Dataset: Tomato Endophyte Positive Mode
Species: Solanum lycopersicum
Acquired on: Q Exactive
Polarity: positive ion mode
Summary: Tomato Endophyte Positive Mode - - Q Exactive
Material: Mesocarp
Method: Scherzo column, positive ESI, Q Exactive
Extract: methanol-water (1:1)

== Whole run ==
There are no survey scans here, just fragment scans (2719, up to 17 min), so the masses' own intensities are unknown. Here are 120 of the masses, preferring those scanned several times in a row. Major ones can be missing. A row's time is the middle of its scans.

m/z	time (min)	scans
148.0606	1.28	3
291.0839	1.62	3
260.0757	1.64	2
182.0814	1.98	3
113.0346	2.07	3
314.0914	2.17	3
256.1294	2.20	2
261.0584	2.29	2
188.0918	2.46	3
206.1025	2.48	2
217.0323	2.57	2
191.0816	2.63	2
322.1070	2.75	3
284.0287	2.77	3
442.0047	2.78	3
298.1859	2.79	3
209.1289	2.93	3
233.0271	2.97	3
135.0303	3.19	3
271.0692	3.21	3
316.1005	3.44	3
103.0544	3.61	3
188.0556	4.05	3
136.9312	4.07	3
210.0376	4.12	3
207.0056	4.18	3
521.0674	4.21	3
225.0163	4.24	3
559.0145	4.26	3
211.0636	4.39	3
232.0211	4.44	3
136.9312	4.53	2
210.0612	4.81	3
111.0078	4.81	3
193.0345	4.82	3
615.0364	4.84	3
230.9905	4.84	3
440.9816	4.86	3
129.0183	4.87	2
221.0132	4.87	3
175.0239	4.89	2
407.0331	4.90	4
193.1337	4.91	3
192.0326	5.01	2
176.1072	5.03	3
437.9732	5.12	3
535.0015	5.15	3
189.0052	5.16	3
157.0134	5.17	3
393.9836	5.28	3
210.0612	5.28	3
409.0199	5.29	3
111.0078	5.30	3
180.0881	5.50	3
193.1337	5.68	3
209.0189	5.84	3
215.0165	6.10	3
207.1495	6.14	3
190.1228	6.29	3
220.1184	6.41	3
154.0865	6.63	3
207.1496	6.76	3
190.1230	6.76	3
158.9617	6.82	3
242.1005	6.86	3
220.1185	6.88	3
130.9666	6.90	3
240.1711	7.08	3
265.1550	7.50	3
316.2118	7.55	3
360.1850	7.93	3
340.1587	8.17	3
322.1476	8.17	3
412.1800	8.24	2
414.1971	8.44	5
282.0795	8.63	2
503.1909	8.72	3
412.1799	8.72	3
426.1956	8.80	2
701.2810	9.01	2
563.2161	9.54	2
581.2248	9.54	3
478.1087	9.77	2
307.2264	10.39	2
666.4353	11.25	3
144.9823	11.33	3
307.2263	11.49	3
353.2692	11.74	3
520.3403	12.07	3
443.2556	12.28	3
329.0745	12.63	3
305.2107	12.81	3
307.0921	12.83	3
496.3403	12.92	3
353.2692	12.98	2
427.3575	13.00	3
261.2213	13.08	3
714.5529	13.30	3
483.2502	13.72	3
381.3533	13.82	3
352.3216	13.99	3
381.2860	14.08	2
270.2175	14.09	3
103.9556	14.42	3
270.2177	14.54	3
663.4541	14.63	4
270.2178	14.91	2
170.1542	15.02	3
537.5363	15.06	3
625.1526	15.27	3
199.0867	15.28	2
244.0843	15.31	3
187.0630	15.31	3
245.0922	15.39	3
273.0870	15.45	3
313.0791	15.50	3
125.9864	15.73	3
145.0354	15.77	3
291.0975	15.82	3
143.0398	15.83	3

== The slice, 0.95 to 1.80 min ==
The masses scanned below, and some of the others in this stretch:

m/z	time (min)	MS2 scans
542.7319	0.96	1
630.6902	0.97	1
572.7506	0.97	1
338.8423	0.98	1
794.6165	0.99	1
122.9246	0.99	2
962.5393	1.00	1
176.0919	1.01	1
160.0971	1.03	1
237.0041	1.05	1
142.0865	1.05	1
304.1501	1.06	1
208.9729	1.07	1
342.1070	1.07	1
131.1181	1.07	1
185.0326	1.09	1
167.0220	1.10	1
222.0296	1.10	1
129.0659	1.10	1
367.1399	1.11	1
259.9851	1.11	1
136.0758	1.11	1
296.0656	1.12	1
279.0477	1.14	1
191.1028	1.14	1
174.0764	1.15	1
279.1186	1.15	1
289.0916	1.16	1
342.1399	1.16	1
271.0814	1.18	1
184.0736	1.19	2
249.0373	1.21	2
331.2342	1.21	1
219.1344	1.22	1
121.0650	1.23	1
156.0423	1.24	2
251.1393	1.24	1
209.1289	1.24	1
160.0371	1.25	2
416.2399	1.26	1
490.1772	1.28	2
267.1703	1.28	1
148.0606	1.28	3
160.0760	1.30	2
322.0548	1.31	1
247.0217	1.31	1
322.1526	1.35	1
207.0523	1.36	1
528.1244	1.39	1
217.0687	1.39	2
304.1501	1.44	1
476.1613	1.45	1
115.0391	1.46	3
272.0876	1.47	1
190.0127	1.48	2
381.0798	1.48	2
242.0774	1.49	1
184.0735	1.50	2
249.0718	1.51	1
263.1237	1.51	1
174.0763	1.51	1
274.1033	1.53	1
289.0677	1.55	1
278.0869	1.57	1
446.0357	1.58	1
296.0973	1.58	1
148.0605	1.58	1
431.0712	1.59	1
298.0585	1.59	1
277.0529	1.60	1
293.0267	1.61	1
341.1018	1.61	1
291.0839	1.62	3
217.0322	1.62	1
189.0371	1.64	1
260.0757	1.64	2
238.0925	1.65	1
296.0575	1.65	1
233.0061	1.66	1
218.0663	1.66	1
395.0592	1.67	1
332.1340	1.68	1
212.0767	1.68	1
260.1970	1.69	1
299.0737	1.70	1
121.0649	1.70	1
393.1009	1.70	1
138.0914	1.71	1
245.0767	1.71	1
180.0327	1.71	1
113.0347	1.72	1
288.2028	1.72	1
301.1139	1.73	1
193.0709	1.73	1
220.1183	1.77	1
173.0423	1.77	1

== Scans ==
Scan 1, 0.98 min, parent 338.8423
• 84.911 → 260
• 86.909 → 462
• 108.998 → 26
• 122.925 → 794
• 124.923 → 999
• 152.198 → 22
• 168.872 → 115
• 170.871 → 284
Reads as inorganic or metal-containing ion.

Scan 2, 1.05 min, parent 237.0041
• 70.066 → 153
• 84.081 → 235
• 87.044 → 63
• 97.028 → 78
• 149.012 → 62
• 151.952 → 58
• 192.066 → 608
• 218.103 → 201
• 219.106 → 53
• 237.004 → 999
Formula: undetermined. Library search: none.

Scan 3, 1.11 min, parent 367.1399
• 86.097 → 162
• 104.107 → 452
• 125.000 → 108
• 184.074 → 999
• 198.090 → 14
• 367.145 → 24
The ion is C10H29N2O8P2+. This ion alone may not settle the call.
Peak assignments: 86.097 C5H12N+; 104.107 C5H14NO+; 125.000 C2H6O4P+; 184.074 C5H15NO4P+

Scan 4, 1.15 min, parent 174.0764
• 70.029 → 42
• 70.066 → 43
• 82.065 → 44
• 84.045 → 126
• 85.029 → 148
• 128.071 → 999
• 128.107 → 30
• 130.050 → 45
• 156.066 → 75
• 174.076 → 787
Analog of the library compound (CCCNC(CCC(=O)O)C(=O)O); mass difference -16.0313, -CH4. 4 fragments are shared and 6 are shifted. Ion C7H12NO4+, neutral C7H11NO4. The formula is firmer than the structure.
Peak assignments: 82.065 C5H8N+; 84.045 C4H6NO+; 85.029 C4H5O2+; 128.071 C6H10NO2+; 130.050 C5H8NO3+; 156.066 C7H10NO3+; 174.076 precursor

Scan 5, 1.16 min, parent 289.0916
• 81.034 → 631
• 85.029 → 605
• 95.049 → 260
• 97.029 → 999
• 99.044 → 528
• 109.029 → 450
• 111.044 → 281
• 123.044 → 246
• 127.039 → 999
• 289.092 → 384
Formula only (level 4): C12H16O8, [M+H]+.
Peak assignments: 81.034 C5H5O+; 85.029 C4H5O2+; 95.049 C6H7O+; 97.029 C5H5O2+; 99.044 C5H7O2+; 109.029 C6H5O2+; 111.044 C6H7O2+; 123.044 C7H7O2+; 127.039 C6H7O3+; 289.092 precursor

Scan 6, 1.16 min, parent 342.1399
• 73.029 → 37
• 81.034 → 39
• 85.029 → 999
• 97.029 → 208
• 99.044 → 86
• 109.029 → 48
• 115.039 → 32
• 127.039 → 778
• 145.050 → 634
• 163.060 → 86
Ion C12H24NO10+, likely [M+NH4]+ of C12H20O10; structure open.
Chance of each structure for C12H20O10 [M+NH4]+: 0.11 bis-fructose 2',1:2,1'-dianhydride, OCC1OC2(COC3(CO2)OC(CO)C(O)C3O)C(O)C1O; 0.10 OCC1OC(O)C(O)C(O)C1OC1OC2COC(C2O)C1O; 0.10 OCC1OC2OCC3(OCC(O)C(O)C3O)OC2C(O)C1O; 0.10 OCC1OC2OC3C(OC(CO)C(O)C3O)OC2C(O)C1O; 0.09 OCC1OC2OCC3(OC(CO)C(O)C3O)OC2C(O)C1O; 0.50 not listed
Peak assignments: 85.029 C4H5O2+; 97.029 C5H5O2+; 99.044 C5H7O2+; 109.029 C6H5O2+; 127.039 C6H7O3+; 145.050 C6H9O4+; 163.060 C6H11O5+

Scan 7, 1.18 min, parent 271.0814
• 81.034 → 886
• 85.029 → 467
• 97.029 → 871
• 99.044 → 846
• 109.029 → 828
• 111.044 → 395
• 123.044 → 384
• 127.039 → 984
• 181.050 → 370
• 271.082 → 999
Appears at about the same time as scan 5, and the two masses fit one molecule, C12H16O8, as [M+H]+ there and [M+H-H2O]+ here. The ion is then C12H15O7+.
Peak assignments: 81.034 C5H5O+; 85.029 C4H5O2+; 97.029 C5H5O2+; 99.044 C5H7O2+; 109.029 C6H5O2+; 111.044 C6H7O2+; 123.044 C7H7O2+; 127.039 C6H7O3+; 181.050 C9H9O4+; 271.082 precursor

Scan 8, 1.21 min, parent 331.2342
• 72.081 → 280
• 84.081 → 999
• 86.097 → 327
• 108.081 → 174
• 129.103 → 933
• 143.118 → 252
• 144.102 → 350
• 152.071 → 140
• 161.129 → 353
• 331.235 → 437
Ion C15H31N4O4+, likely [M+H]+ of C15H30N4O4; structure open.
Peak assignments: 72.081 C4H10N+; 84.081 C5H10N+; 86.097 C5H12N+; 108.081 C7H10N+; 129.103 C6H13N2O+; 143.118 C7H15N2O+; 144.102 C7H14NO2+; 152.071 C8H10NO2+; 161.129 C7H17N2O2+; 331.235 precursor

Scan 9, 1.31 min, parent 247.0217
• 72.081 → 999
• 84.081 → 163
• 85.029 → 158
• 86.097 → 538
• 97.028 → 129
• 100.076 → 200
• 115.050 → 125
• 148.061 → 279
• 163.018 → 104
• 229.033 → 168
Low-mass fragments fit 115.050 C4H7N2O2+, 85.029 C4H5O2+. Formula: undetermined. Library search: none.

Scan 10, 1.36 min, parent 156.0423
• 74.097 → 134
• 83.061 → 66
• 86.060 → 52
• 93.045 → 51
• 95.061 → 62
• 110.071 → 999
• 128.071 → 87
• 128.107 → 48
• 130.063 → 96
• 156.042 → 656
Best ion formula, uncertain: C5H11KNO2+. This ion alone may not settle the call.

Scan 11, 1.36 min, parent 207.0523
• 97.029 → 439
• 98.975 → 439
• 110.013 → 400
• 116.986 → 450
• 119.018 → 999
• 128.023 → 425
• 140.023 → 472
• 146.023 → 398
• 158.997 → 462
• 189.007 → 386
Low-mass fragments fit 97.029 C5H5O2+. Formula: undetermined. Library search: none.

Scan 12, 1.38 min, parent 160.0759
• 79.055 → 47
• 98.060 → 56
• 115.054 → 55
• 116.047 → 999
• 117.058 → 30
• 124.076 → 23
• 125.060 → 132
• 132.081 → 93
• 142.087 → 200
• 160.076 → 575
The ion is C10H10NO+. Some main peaks are unassigned, so the spectrum may be mixed.

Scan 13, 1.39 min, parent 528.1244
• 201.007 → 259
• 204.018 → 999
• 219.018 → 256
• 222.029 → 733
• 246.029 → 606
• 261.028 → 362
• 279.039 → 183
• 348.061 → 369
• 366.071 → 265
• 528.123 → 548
Losses from the precursor: C6H10O5 to 366.071, C6H12O6 to 348.061, C12H20O10 to 204.018. Tentative formulas, best first: C20H28NNaO12P+ 0.27; C15H32NO15P2+ 0.18. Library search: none.

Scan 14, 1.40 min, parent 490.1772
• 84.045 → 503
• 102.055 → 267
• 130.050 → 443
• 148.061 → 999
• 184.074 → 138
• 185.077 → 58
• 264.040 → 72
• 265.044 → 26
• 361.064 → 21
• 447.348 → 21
Best ion formula, uncertain: C17H32NO15+. This ion alone may not settle the call.
Peak assignments: 84.045 C4H6NO+; 102.055 C4H8NO2+; 130.050 C5H8NO3+; 148.061 C5H10NO4+

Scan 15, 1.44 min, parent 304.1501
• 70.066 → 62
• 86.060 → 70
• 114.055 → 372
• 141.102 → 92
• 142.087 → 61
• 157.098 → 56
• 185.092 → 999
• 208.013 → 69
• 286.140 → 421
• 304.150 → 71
Likely Nicotianamine, NC(CCNC(CCN1CCC1C(=O)O)C(=O)O)C(=O)O (C12H21N3O6, [M+H]+). Likely class: Carboxylic acids and derivatives.
Chance of each structure for C12H21N3O6 [M+H]+: 0.75 Nicotianamine, NC(CCNC(CCN1CCC1C(=O)O)C(=O)O)C(=O)O; 0.25 not listed
Peak assignments: 70.066 C4H8N+; 86.060 C4H8NO+; 114.055 C5H8NO2+ (piece *CN1CCC1C(=O)O); 141.102 C7H13N2O+; 142.087 C7H12NO2+; 157.098 C7H13N2O2+; 185.092 C8H13N2O3+; 286.140 C12H20N3O5+; 304.150 precursor

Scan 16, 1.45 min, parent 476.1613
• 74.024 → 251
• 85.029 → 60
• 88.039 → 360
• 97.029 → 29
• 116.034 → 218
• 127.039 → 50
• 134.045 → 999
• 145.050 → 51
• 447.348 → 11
Low-mass fragments fit 116.034 C4H6NO3+, 88.039 C3H6NO2+, 85.029 C4H5O2+, 74.024 C2H4NO2+. Formula: undetermined. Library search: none.

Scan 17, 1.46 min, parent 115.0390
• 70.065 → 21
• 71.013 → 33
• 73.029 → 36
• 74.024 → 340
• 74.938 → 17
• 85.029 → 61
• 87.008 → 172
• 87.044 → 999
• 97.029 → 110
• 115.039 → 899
Ion C5H7O3+, likely [M+H]+ of C5H6O3; structure open.
Chance of each structure for C5H6O3 [M+H]+: 0.13 2,3-dihydro-1,4-dioxepin-5-one, O=C1C=COCCO1; 0.03 2H-pyran-4,5-diol, OC1=CCOC=C1O; 0.84 not listed
Peak assignments: 85.029 C4H5O2+; 87.008 C3H3O3+; 87.044 C4H7O2+; 97.029 C5H5O2+; 115.039 precursor

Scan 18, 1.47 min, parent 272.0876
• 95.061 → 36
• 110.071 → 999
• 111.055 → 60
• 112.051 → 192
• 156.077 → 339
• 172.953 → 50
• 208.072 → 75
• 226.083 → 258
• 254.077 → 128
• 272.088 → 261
[M+H]+ of C10H13N3O6; a weak lead is O=C(CC(O)C(=O)O)NC(Cc1cnc[nH]1)C(=O)O or something close to it. Likely class: Carboxylic acids and derivatives.
Chance of each structure for C10H13N3O6 [M+H]+: 0.36 O=C(CC(O)C(=O)O)NC(Cc1cnc[nH]1)C(=O)O; 0.10 O=C(O)CC(O)C(=O)NC(Cc1cnc[nH]1)C(=O)O (in silico); 0.54 not listed
Peak assignments: 110.071 C5H8N3+; 111.055 C5H7N2O+; 112.051 C4H6N3O+; 156.077 C6H10N3O2+; 208.072 C9H10N3O3+; 226.083 C9H12N3O4+; 254.077 C10H12N3O5+; 272.088 precursor

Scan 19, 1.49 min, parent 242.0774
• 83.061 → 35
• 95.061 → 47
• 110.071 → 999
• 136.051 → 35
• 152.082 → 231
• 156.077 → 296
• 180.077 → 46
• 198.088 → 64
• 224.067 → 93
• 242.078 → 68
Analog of N-Acetylhistidine (CC(=O)NC(Cc1cnc[nH]1)C(=O)O); mass difference +43.9898, +CO2. (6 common, 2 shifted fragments) That gives C9H11N3O5 ([M+H]+). Reads as a carboxyl group added. The scaffold is a hypothesis.
Peak assignments: 83.061 C4H7N2+; 95.061 C5H7N2+; 110.071 C5H8N3+; 152.082 C7H10N3O+; 156.077 C6H10N3O2+; 180.077 C8H10N3O2+; 198.088 C8H12N3O3+; 224.067 C9H10N3O4+; 242.078 precursor

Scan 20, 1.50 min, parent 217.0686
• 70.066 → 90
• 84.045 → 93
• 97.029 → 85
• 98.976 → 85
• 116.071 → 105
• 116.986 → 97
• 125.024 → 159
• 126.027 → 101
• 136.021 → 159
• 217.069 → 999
Low-mass fragments fit 84.045 C4H6NO+, 70.066 C4H8N+. Formula: undetermined. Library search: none.

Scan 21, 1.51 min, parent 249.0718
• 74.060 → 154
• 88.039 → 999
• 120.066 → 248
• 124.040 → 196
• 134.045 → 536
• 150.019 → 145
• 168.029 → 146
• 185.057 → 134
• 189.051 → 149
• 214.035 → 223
[M+H]+ of C8H12N2O7; a weak lead is Aspartyl-Aspartate, NC(CC(=O)O)C(=O)NC(CC(=O)O)C(=O)O or something close to it.
Peak assignments: 74.060 C3H8NO+; 88.039 C3H6NO2+; 120.066 C4H10NO3+; 124.040 C6H6NO2+; 134.045 C4H8NO4+; 150.019 C7H4NO3+; 168.029 C7H6NO4+; 185.057 C7H9N2O4+; 189.051 C6H9N2O5+; 214.035 C8H8NO6+

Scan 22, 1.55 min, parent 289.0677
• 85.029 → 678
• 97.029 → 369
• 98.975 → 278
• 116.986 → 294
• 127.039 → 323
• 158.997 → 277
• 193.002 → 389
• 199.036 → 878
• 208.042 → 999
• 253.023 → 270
Low-mass fragments fit 85.029 C4H5O2+. Formula: undetermined. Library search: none.

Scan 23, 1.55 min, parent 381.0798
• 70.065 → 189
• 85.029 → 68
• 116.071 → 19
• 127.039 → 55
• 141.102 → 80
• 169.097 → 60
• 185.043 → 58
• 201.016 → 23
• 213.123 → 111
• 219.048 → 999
Low-mass fragments fit 127.039 C6H7O3+, 85.029 C4H5O2+, 70.065 C4H8N+. Formula: undetermined. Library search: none.

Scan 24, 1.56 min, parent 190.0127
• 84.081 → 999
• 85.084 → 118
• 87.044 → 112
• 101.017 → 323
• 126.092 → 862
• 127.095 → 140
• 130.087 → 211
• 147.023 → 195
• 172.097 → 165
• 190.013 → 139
Best ion formula, uncertain: C5H5KN5O+. This ion alone may not settle the call. Some main peaks are unassigned, so the spectrum may be mixed.

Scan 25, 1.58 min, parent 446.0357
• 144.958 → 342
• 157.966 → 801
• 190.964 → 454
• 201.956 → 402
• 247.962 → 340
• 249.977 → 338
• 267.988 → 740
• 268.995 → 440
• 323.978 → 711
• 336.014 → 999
Reads as inorganic or metal-containing ion.

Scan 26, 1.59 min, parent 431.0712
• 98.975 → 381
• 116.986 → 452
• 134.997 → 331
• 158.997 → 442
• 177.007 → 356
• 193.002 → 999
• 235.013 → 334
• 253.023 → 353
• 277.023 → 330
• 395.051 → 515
Losses from the precursor: 2 H2O to 395.051. Formula: undetermined. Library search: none.

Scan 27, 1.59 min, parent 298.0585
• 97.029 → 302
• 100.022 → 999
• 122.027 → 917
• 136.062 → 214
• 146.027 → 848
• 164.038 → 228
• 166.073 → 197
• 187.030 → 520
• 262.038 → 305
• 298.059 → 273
Best ion formula, uncertain: C9H16NO8S+.
Chance of each structure for C9H15NO8S [M+H]+: 0.08 O=C(O)C(CS)NC1OC(C(=O)O)C(O)C(O)C1O (in silico); 0.03 O=C(O)C(CS)NC(=O)C1OC(O)C(O)C(O)C1O (in silico); 0.89 not listed
Peak assignments: 97.029 C5H5O2+; 100.022 C4H6NS+; 122.027 C3H8NO2S+; 146.027 C5H8NO2S+; 164.038 C5H10NO3S+; 187.030 C7H9NO3S+•; 262.038 C9H12NO6S+; 298.059 precursor

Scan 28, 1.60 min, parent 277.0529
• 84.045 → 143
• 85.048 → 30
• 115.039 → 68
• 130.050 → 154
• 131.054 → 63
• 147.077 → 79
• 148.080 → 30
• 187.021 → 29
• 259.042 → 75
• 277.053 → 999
Losses from the precursor: H2O to 259.042. Low-mass fragments fit 130.050 C5H8NO3+, 115.039 C5H7O3+, 84.045 C4H6NO+. Formula: undetermined. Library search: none.

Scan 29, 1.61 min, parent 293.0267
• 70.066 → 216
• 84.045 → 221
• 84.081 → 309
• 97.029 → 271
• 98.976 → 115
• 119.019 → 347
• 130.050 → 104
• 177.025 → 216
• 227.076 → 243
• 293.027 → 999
Low-mass fragments fit 130.050 C5H8NO3+, 84.081 C5H10N+, 84.045 C4H6NO+, 70.066 C4H8N+. Formula: undetermined. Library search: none.

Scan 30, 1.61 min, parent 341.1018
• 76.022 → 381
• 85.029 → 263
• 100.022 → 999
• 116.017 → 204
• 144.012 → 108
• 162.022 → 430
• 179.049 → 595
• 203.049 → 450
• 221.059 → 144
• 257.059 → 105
Ion C11H21N2O8S+, likely [M+H]+ of C11H20N2O8S; structure open. Likely class: Carboxylic acids and derivatives.
Peak assignments: 76.022 C2H6NS+; 85.029 C4H5O2+; 100.022 C4H6NS+; 116.017 C4H6NOS+; 144.012 C5H6NO2S+; 162.022 C5H8NO3S+; 179.049 C5H11N2O3S+; 203.049 C7H11N2O3S+; 221.059 C7H13N2O4S+; 257.059 C10H13N2O4S+

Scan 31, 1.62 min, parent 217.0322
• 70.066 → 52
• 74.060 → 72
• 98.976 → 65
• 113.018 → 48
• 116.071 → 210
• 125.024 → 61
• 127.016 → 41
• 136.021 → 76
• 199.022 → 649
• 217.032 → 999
Ion C6H10NaO7+, likely [M+Na]+ of C6H10O7; structure open.
Chance of each structure for C6H10O7 [M+Na]+: 0.19 2,3,4,5-tetrahydroxy-6-oxohexanoic acid, O=CC(O)C(O)C(O)C(O)C(=O)O; 0.09 3,4,5,6,7-pentahydroxyoxepan-2-one, O=C1OC(O)C(O)C(O)C(O)C1O; 0.08 Glucuronic acid, O=C(O)C1OC(O)C(O)C(O)C1O; 0.04 6-(dioxiran-3-yl)oxane-2,3,4,5-tetrol, OC1OC(C2OO2)C(O)C(O)C1O; 0.60 not listed
Peak assignments: 125.024 C6H5O3+; 199.022 C6H8NaO6+; 217.032 precursor

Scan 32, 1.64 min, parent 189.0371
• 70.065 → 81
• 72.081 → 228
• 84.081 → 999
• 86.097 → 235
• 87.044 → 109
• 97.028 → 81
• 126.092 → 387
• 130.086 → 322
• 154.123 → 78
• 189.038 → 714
Low-mass fragments fit 87.044 C4H7O2+. Formula: undetermined. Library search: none.

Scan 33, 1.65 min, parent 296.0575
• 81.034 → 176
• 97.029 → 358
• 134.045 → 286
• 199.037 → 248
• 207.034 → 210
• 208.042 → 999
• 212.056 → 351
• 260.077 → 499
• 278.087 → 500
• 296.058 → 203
Low-mass fragments fit 97.029 C5H5O2+, 81.034 C5H5O+. Formula: undetermined. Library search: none.

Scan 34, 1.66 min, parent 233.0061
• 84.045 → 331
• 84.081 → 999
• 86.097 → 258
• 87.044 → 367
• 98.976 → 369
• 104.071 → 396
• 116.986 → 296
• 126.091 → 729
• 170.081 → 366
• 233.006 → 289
Elutes with scan 31, and the two masses fit one molecule, C6H10O7, as [M+Na]+ there and [M+K]+ here. Going by this scan only: Low-mass fragments fit 84.045 C4H6NO+. Formula: undetermined. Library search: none.

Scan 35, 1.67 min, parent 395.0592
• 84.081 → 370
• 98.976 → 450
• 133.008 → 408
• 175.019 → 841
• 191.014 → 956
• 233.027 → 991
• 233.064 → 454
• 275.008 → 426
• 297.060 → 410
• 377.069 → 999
Low-mass fragments fit 84.081 C5H10N+. Formula: undetermined. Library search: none.

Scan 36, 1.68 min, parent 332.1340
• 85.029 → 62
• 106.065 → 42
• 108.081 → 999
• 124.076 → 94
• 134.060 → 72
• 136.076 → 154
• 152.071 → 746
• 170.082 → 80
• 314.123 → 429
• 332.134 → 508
[M+H]+ of C14H21NO8; a weak lead is Pyridoxine + O-Hex, Cc1ncc(COC2OC(CO)C(O)C(O)C2O)c(CO)c1O or something close to it. Likely class: Pyridines and derivatives.
Chance of each structure for C14H21NO8 [M+H]+: 0.24 Pyridoxine + O-Hex, Cc1ncc(COC2OC(CO)C(O)C(O)C2O)c(CO)c1O; 0.06 Cc1ncc(COCC2OC(O)C(O)C(O)C2O)c(CO)c1O; 0.04 Cc1ncc(COC2(CO)OC(CO)C(O)C2O)c(CO)c1O; 0.66 not listed
Peak assignments: 85.029 C4H5O2+; 106.065 C7H8N+; 108.081 C7H10N+; 124.076 C7H10NO+; 134.060 C8H8NO+; 136.076 C8H10NO+; 152.071 C8H10NO2+; 170.082 C8H12NO3+; 314.123 C14H20NO7+; 332.134 precursor

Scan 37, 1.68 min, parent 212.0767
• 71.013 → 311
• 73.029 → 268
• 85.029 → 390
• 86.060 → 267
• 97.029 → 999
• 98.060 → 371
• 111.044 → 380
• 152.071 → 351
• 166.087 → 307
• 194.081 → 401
Appears at about the same time as scan 31, and the two masses fit one molecule, C6H10O7, as [M+Na]+ there and [M+NH4]+ here. That would make the ion C6H14NO7+.
Peak assignments: 71.013 C3H3O2+; 73.029 C3H5O2+; 85.029 C4H5O2+; 97.029 C5H5O2+

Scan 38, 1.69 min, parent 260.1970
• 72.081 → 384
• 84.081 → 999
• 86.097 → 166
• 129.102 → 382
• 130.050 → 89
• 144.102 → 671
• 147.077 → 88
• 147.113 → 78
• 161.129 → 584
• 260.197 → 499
[M+H]+ of C12H25N3O3; a weak lead is H-Lys-Leu-OH, CC(C)CC(NC(=O)C(N)CCCCN)C(=O)O or something close to it. Likely class: Carboxylic acids and derivatives.
Peak assignments: 72.081 C4H10N+; 84.081 C5H10N+; 86.097 C5H12N+; 129.102 C6H13N2O+; 130.050 C5H8NO3+; 144.102 C7H14NO2+; 147.077 C5H11N2O3+; 147.113 C6H15N2O2+; 161.129 C7H17N2O2+; 260.197 precursor

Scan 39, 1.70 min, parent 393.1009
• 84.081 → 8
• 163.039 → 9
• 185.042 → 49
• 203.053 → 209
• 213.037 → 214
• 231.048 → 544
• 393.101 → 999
Ion C13H22NaO12+, likely [M+Na]+ of C13H22O12; structure open.
Peak assignments: 185.042 C6H10NaO5+; 203.053 C6H12NaO6+; 213.037 C7H10NaO6+; 231.048 C7H12NaO7+; 393.101 precursor

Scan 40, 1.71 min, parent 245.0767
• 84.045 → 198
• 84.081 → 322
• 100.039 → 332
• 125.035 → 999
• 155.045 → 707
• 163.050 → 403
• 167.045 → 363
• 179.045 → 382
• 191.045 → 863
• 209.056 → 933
Pseudouridine, C9H12N2O6, [M+H]+, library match (level 2). SMILES OCC1OC(c2cnc(O)nc2O)C(O)C1O. Belongs to Nucleoside and nucleotide analogues.
Peak assignments: 84.045 C4H6NO+; 100.039 C4H6NO2+; 125.035 C5H5N2O2+; 155.045 C6H7N2O3+; 163.050 C8H7N2O2+; 167.045 C7H7N2O3+; 179.045 C8H7N2O3+; 191.045 C9H7N2O3+; 209.056 C9H9N2O4+

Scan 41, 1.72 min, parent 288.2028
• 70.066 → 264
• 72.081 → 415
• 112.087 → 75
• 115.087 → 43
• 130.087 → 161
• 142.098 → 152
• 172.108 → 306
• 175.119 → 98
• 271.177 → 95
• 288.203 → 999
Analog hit: Valylarginine | CC(C)C(N)C(=O)NC(CCCN=C(N)N)C(=O)O | [M+H]+ | delta +14.0157 | +CH2. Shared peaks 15, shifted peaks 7. Likely C12H25N5O3, observed as [M+H]+. Likely change: one more CH2 (methylated form or homolog). Treat the relationship as a lead only.
Peak assignments: 70.066 C4H8N+; 72.081 C4H10N+; 112.087 C5H10N3+; 115.087 C5H11N2O+; 130.087 C6H12NO2+; 142.098 C6H12N3O+; 172.108 C7H14N3O2+; 175.119 C6H15N4O2+; 271.177 C12H23N4O3+; 288.203 precursor

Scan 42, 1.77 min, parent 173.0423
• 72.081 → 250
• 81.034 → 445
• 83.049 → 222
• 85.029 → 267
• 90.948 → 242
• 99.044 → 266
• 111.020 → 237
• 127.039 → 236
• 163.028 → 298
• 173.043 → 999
Formula: undetermined. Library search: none.

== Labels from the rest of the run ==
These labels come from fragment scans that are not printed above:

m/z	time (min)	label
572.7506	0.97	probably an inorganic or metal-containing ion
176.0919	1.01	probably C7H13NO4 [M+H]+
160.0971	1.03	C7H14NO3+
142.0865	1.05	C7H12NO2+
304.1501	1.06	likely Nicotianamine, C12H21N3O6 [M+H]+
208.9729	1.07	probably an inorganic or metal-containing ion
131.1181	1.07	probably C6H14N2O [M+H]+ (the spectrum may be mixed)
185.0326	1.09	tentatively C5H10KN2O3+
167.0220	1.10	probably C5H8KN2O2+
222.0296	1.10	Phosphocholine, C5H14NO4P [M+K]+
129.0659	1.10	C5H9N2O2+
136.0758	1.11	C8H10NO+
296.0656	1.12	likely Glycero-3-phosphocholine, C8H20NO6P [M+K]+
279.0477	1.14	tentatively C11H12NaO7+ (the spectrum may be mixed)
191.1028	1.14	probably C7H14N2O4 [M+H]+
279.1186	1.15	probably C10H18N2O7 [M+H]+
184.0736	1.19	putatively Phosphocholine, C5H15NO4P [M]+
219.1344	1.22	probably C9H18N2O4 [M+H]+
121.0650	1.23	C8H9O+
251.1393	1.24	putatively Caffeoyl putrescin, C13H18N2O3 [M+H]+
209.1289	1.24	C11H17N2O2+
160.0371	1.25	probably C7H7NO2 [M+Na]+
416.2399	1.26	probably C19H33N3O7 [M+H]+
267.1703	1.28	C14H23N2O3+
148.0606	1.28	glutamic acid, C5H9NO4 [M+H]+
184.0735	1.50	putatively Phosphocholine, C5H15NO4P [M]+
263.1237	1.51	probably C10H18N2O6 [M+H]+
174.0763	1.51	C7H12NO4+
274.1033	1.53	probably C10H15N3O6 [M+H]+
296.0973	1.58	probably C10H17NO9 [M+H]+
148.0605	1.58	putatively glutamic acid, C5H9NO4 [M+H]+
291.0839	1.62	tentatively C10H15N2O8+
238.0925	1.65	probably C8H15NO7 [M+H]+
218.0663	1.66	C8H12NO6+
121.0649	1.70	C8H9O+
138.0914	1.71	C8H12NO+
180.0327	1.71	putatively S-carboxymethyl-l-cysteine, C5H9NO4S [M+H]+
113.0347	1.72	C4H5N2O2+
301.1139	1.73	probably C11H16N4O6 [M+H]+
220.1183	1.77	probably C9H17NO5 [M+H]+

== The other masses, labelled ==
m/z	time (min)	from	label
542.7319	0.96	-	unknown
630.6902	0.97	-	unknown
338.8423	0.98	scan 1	probably an inorganic or metal-containing ion
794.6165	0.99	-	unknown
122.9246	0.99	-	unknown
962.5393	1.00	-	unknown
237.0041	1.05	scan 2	unknown
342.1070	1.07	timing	probably [M+K]+ of the molecule that gives 304.1501 (likely Nicotianamine)
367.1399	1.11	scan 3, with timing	probably [2M+H]+ of the molecule that gives 222.0296 (Phosphocholine)
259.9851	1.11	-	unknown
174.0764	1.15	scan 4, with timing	probably [M+H-NH3]+ of the molecule that gives 191.1028 (C7H14N2O4)
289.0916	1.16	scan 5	probably C12H16O8 [M+H]+
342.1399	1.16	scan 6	probably C12H20O10 [M+NH4]+
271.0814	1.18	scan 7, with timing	probably [M+H-H2O]+ of the molecule that gives 289.0916 (C12H16O8)
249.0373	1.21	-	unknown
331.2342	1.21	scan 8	probably C15H30N4O4 [M+H]+
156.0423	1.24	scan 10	tentatively C5H11KNO2+
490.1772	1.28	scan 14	tentatively C17H32NO15+
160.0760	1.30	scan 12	probably C10H10NO+ (the spectrum may be mixed)
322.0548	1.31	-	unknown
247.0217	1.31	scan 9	unknown
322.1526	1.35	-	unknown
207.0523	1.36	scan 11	unknown
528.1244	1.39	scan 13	unknown
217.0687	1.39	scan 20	unknown
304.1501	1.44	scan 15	likely Nicotianamine, C12H21N3O6 [M+H]+
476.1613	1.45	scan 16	unknown
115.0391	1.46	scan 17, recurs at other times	probably C5H6O3 [M+H]+ (perhaps background, or a peak's tail)
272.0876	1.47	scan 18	tentatively O=C(CC(O)C(=O)O)NC(Cc1cnc[nH]1)C(=O)O or an isomer, C10H13N3O6 [M+H]+
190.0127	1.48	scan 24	tentatively C5H5KN5O+ (the spectrum may be mixed)
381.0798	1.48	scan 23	unknown
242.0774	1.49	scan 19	probably C9H11N3O5 [M+H]+
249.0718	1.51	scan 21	tentatively Aspartyl-Aspartate or an isomer, C8H12N2O7 [M+H]+
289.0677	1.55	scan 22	unknown
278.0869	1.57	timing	probably [M+H-H2O]+ of the molecule that gives 296.0973 (C10H17NO9)
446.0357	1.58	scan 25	probably an inorganic or metal-containing ion
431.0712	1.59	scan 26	unknown
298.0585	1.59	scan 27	tentatively C9H16NO8S+
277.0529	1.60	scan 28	unknown
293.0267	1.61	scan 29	unknown
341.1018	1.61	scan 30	probably C11H20N2O8S [M+H]+
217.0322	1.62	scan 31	probably C6H10O7 [M+Na]+
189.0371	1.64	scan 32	unknown
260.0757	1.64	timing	probably [M+H-2H2O]+ of the molecule that gives 296.0973 (C10H17NO9)
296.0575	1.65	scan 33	unknown
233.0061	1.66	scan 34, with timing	probably [M+K]+ of the molecule that gives 217.0322 (C6H10O7)
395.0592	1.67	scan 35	unknown
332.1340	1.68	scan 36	tentatively Pyridoxine + O-Hex or an isomer, C14H21NO8 [M+H]+
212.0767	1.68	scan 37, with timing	probably [M+NH4]+ of the molecule that gives 217.0322 (C6H10O7)
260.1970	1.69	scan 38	tentatively H-Lys-Leu-OH or an isomer, C12H25N3O3 [M+H]+
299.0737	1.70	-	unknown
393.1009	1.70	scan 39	probably C13H22O12 [M+Na]+
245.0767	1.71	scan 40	putatively Pseudouridine, C9H12N2O6 [M+H]+
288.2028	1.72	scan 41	probably C12H25N5O3 [M+H]+
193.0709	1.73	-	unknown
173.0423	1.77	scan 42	unknown

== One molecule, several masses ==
- At 1.06 min, 2 masses probably come from one molecule, likely Nicotianamine (C12H21N3O6): 304.1501 [M+H]+ and 342.1070 [M+K]+.
- At 1.10 min, 2 masses probably come from one molecule, Phosphocholine (C5H14NO4P): 222.0296 [M+K]+ and 367.1399 [2M+H]+.
- At 1.14 min, 2 masses probably come from one molecule, C7H14N2O4: 191.1028 [M+H]+ and 174.0764 [M+H-NH3]+.
- At 1.16 min, 2 masses probably come from one molecule, C12H16O8: 289.0916 [M+H]+ and 271.0814 [M+H-H2O]+.
- At 1.58 min, 3 masses probably come from one molecule, C10H17NO9: 296.0973 [M+H]+, 278.0869 [M+H-H2O]+ and 260.0757 [M+H-2H2O]+.
- At 1.62 min, 3 masses probably come from one molecule, C6H10O7: 217.0322 [M+Na]+, 212.0767 [M+NH4]+ and 233.0061 [M+K]+.